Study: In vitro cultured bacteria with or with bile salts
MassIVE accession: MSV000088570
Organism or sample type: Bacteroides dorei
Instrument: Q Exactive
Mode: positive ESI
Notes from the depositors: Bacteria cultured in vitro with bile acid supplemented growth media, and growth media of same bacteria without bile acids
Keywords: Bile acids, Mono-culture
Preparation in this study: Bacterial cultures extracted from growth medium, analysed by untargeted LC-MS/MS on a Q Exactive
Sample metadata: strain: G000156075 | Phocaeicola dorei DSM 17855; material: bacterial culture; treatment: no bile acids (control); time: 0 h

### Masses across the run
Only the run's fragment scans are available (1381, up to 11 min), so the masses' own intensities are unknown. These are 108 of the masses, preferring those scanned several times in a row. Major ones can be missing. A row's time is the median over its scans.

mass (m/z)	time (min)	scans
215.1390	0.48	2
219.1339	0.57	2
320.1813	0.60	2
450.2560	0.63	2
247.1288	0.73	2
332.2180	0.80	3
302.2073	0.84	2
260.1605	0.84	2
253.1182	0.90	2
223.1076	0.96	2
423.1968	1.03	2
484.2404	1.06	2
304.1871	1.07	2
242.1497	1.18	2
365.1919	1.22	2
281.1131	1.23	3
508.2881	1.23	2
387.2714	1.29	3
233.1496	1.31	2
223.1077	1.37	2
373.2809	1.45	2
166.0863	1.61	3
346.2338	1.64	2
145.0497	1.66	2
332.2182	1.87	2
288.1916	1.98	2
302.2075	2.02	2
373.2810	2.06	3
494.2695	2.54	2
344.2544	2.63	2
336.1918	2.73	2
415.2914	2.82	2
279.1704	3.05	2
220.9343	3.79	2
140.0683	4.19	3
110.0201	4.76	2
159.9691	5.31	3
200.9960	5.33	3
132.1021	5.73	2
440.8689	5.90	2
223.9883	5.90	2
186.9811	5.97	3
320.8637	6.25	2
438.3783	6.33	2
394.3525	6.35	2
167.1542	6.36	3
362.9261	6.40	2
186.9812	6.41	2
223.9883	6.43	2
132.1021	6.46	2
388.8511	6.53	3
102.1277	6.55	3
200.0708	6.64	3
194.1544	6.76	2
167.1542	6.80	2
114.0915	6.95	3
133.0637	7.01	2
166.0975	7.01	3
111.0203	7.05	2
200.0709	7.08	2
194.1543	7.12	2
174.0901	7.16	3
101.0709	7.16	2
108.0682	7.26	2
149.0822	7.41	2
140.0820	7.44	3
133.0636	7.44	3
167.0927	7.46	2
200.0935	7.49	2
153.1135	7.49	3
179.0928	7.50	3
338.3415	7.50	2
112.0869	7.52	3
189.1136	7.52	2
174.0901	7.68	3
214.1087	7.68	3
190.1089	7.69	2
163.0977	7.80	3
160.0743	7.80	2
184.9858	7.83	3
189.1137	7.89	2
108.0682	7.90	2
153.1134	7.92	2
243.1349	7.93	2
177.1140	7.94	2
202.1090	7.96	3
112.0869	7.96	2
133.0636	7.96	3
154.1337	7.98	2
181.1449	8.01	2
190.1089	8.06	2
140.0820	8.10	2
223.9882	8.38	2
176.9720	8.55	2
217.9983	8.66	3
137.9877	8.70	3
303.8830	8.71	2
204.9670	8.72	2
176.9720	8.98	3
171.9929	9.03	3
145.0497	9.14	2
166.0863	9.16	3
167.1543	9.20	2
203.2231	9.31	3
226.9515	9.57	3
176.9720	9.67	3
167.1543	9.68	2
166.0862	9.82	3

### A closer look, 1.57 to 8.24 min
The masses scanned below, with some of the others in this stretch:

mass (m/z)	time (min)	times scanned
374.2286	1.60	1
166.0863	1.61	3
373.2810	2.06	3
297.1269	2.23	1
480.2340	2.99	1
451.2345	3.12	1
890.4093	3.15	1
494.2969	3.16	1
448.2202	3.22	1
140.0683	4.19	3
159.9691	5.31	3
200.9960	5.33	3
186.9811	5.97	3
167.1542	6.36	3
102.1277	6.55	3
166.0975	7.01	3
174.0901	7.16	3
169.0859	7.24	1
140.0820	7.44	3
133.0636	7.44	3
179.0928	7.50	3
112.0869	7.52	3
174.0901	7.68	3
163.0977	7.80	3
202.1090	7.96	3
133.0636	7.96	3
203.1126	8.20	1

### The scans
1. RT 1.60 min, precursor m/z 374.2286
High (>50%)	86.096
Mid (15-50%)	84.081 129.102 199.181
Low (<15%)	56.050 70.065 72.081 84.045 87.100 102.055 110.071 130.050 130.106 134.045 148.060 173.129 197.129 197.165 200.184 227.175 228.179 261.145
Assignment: Tentatively Ile-Ile-Glu, CCC(C)C(N)C(=O)NC(C(=O)NC(CCC(=O)O)C(=O)O)C(C)CC or a related isomer (C17H31N3O6, [M+H]+).
Candidates for C17H31N3O6 [M+H]+, with the chance of each:
0.16 Ile-Ile-Glu, CCC(C)C(N)C(=O)NC(C(=O)NC(CCC(=O)O)C(=O)O)C(C)CC
0.10 Leu-Leu-Glu, CC(C)CC(N)C(=O)NC(CC(C)C)C(=O)NC(CCC(=O)O)C(=O)O
0.07 Ile-Leu-Glu, CCC(C)C(N)C(=O)NC(CC(C)C)C(=O)NC(CCC(=O)O)C(=O)O
0.05 Leu-Ile-Glu, CCC(C)C(NC(=O)C(N)CC(C)C)C(=O)NC(CCC(=O)O)C(=O)O
0.62 other
Peak formulas, by exact mass:
70.065: C4H8N+
72.081: C4H10N+
84.081: C5H10N+
86.096: C5H12N+
134.045: C4H8NO4+
148.060: C5H10NO4+
197.165: C11H21N2O+ loss of C6H11NO5
199.181: C11H23N2O+ loss of C6H9NO5
227.175: C12H23N2O2+ loss of C5H9NO4
261.145: C11H21N2O5+ loss of C6H11NO

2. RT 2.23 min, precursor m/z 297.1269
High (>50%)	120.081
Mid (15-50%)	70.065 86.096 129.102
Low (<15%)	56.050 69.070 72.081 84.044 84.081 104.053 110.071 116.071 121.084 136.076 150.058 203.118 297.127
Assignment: [M+H]+ of C14H20N2O3S. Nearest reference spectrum H-Phe-Met-OH, CSCCC(NC(=O)C(N)Cc1ccccc1)C(=O)O; the fit is partial, so an isomer is as likely.
Peak formulas, by exact mass:
56.050: C3H6N+
70.065: C4H8N+
72.081: C4H10N+
84.081: C5H10N+
86.096: C5H12N+
104.053: C4H10NS+ loss of C10H11NO3
120.081: C8H10N+ loss of C6H11NO3S
136.076: C8H10NO+ loss of C6H11NO2S
150.058: C5H12NO2S+ loss of C9H9NO
203.118: C12H15N2O+ loss of C2H6O2S
297.127: precursor

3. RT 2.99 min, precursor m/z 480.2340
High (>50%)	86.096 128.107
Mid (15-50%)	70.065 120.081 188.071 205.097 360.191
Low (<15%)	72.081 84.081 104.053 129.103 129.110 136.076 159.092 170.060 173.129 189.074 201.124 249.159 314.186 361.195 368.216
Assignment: Ion C23H34N3O8+, likely [M+H]+ of C23H33N3O8; structure open.
Peak formulas, by exact mass:
70.065: C4H8N+
72.081: C4H10N+
84.081: C5H10N+
86.096: C5H12N+
120.081: C8H10N+
128.107: C7H14NO+
136.076: C8H10NO+
159.092: C10H11N2+
170.060: C11H8NO+
173.129: C8H17N2O2+
188.071: C11H10NO2+
201.124: C9H17N2O3+
205.097: C11H13N2O2+
249.159: C14H21N2O2+
314.186: C18H24N3O2+ loss of C5H10O6
360.191: C19H26N3O4+ loss of C4H8O4

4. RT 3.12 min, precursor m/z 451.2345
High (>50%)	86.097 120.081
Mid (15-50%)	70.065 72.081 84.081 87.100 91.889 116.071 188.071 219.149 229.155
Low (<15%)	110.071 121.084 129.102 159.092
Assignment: By mass alone: 159.092 C10H11N2+, 120.081 C8H10N+, 116.071 C5H10NO2+, 110.071 C5H8N3+, 86.097 C5H12N+, 84.081 C5H10N+, 72.081 C4H10N+, 70.065 C4H8N+. Commonly read as 120.081 (phenylalanine immonium), 86.097 (leucine or isoleucine immonium), 84.081 (lysine or pipecolate immonium), though other structures fit. Formula candidates: C25H31N4O4+, score 0.20. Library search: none.

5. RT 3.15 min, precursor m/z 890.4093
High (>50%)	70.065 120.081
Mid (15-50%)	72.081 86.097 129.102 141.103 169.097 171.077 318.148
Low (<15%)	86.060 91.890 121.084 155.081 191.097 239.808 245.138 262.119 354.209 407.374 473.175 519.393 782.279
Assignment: By mass alone: 171.077 C7H11N2O3+, 169.097 C8H13N2O2+, 155.081 C7H11N2O2+, 141.103 C7H13N2O+, 120.081 C8H10N+, 86.097 C5H12N+, 86.060 C4H8NO+, 72.081 C4H10N+, 70.065 C4H8N+. Commonly read as 120.081 (phenylalanine immonium), 86.097 (leucine or isoleucine immonium), 70.065 (proline immonium), though other structures fit. Formula: undetermined. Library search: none.

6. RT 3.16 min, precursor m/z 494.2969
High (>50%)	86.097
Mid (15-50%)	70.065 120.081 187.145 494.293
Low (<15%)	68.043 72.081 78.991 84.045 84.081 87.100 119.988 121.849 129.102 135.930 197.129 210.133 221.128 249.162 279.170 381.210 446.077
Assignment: Ion C22H41N5NaO6+, likely [M+Na]+ of C22H41N5O6; structure open. This ion alone may not settle the call.
Peak formulas, by exact mass:
70.065: C4H8N+
72.081: C4H10N+
84.045: C4H6NO+
84.081: C5H10N+
86.097: C5H12N+
120.081: C8H10N+
187.145: C9H19N2O2+
197.129: C10H17N2O2+
221.128: C12H17N2O2+
279.170: C15H23N2O3+
381.210: C16H30N4NaO5+ loss of C6H11NO
494.293: precursor

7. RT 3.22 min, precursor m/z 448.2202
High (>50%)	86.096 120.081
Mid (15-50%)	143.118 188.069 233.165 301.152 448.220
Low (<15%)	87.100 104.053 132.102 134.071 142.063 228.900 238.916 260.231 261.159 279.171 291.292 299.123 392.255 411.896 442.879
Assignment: Tentative composition C24H31N3NaO4+.
Candidates for C24H31N3O4 [M+Na]+, with the chance of each:
0.21 Leu-Phe-Phe, CC(C)CC(N)C(=O)NC(Cc1ccccc1)C(=O)NC(Cc1ccccc1)C(=O)O
0.79 other
Peak formulas, by exact mass:
86.096: C5H12N+
120.081: C8H10N+
132.102: C6H14NO2+
134.071: C7H8N3+
142.063: C8H9NNa+
143.118: C7H15N2O+
188.069: C9H11NNaO2+
233.165: C14H21N2O+
261.159: C15H21N2O2+ loss of C9H10NNaO2
301.152: C15H22N2NaO3+ loss of C9H9NO
448.220: precursor

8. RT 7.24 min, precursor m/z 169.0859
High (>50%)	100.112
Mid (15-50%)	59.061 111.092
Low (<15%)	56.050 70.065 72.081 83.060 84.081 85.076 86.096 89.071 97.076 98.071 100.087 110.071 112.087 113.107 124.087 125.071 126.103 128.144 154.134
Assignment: Tentative composition C9H13O3+. This spectrum alone may not be enough to confirm it. Much of the strong signal is not assigned to this ion.

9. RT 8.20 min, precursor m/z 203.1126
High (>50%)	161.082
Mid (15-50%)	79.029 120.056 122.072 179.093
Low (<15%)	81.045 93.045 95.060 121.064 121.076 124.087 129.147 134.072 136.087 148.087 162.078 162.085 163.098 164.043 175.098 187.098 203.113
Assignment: Tentative composition C10H12N5+. What was isolated is the M+1 isotope of that ion.

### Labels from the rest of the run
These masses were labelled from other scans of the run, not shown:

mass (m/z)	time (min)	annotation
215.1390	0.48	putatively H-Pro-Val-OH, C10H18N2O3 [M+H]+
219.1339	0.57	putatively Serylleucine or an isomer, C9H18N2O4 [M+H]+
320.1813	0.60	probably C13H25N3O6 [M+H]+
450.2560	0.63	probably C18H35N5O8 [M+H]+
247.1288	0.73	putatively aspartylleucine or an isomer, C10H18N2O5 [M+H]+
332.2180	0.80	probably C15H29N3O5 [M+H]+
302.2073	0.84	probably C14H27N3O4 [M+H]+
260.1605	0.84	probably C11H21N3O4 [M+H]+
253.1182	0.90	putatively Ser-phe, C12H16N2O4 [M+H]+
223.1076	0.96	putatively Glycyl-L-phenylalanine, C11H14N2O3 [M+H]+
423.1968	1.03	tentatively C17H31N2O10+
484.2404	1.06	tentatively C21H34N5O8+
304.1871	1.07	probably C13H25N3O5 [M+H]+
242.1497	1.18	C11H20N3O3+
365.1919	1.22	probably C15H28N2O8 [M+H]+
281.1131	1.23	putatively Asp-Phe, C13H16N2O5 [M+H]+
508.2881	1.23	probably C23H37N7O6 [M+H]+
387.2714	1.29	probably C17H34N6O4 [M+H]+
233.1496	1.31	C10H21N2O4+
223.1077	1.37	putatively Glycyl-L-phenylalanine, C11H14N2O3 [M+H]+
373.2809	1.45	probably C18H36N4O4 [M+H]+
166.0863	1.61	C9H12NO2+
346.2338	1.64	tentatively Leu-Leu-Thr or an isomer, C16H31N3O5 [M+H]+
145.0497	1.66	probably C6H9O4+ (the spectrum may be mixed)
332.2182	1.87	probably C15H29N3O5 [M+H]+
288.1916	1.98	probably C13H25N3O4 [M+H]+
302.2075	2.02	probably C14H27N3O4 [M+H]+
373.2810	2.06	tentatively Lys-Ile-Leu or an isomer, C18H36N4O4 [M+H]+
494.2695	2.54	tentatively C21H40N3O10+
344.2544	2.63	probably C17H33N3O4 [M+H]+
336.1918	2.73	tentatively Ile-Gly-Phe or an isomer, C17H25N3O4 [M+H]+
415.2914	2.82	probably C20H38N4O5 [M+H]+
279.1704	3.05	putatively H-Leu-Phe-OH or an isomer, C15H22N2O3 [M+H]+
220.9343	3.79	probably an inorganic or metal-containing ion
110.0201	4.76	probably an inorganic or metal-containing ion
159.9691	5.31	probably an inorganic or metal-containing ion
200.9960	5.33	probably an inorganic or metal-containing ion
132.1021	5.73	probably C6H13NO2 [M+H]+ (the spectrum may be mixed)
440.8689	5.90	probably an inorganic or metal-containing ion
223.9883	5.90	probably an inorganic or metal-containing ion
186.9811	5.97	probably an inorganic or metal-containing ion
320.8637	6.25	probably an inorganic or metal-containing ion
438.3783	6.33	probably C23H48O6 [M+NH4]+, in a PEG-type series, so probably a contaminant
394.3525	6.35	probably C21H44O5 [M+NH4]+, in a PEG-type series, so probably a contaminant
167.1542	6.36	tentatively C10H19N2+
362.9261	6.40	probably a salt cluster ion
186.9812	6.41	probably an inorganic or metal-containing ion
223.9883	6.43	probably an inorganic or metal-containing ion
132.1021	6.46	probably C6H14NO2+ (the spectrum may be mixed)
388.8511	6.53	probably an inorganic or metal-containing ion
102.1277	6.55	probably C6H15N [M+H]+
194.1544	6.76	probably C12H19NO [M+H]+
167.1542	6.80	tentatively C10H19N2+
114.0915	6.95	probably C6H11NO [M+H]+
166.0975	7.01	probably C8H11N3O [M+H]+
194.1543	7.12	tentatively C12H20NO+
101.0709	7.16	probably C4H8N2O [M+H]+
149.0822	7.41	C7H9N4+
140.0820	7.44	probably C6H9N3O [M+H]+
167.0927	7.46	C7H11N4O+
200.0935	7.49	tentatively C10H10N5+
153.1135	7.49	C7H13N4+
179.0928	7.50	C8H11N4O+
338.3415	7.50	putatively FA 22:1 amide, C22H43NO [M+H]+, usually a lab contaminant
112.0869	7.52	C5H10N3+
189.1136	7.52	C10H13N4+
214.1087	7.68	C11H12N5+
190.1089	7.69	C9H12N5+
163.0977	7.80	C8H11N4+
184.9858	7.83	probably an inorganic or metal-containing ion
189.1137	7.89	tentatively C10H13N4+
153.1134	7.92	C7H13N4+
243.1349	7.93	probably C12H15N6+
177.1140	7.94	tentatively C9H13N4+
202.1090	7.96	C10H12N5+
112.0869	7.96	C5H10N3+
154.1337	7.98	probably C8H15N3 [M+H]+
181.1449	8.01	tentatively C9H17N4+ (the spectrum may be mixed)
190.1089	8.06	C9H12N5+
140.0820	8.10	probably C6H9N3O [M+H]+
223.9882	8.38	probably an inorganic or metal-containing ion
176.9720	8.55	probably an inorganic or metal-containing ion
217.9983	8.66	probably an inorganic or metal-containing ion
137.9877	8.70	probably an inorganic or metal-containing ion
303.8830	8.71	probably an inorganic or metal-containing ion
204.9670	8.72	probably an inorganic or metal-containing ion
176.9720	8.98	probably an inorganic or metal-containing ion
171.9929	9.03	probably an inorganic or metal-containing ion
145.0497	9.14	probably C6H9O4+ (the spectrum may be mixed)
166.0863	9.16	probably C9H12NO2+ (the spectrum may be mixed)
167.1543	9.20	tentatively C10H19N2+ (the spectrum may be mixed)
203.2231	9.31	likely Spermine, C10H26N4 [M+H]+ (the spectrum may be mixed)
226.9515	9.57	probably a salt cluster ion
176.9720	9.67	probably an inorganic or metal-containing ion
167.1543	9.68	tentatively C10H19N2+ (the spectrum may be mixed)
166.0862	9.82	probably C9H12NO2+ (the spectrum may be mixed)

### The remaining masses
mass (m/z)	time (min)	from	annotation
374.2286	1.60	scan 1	tentatively Ile-Ile-Glu or an isomer, C17H31N3O6 [M+H]+
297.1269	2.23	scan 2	tentatively H-Phe-Met-OH or an isomer, C14H20N2O3S [M+H]+
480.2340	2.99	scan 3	probably C23H33N3O8 [M+H]+
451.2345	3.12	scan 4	unlabelled
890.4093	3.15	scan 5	unlabelled
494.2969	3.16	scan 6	probably C22H41N5O6 [M+Na]+
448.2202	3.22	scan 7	tentatively C24H31N3NaO4+
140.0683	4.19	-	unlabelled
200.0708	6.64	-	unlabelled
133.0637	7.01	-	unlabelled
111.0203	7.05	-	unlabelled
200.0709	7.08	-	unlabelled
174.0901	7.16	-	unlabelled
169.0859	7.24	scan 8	tentatively C9H13O3+ (the spectrum may be mixed)
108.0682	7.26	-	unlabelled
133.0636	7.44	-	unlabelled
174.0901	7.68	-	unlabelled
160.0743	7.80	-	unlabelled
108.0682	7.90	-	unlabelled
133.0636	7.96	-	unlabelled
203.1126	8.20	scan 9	perhaps an isotope peak of C10H12N5+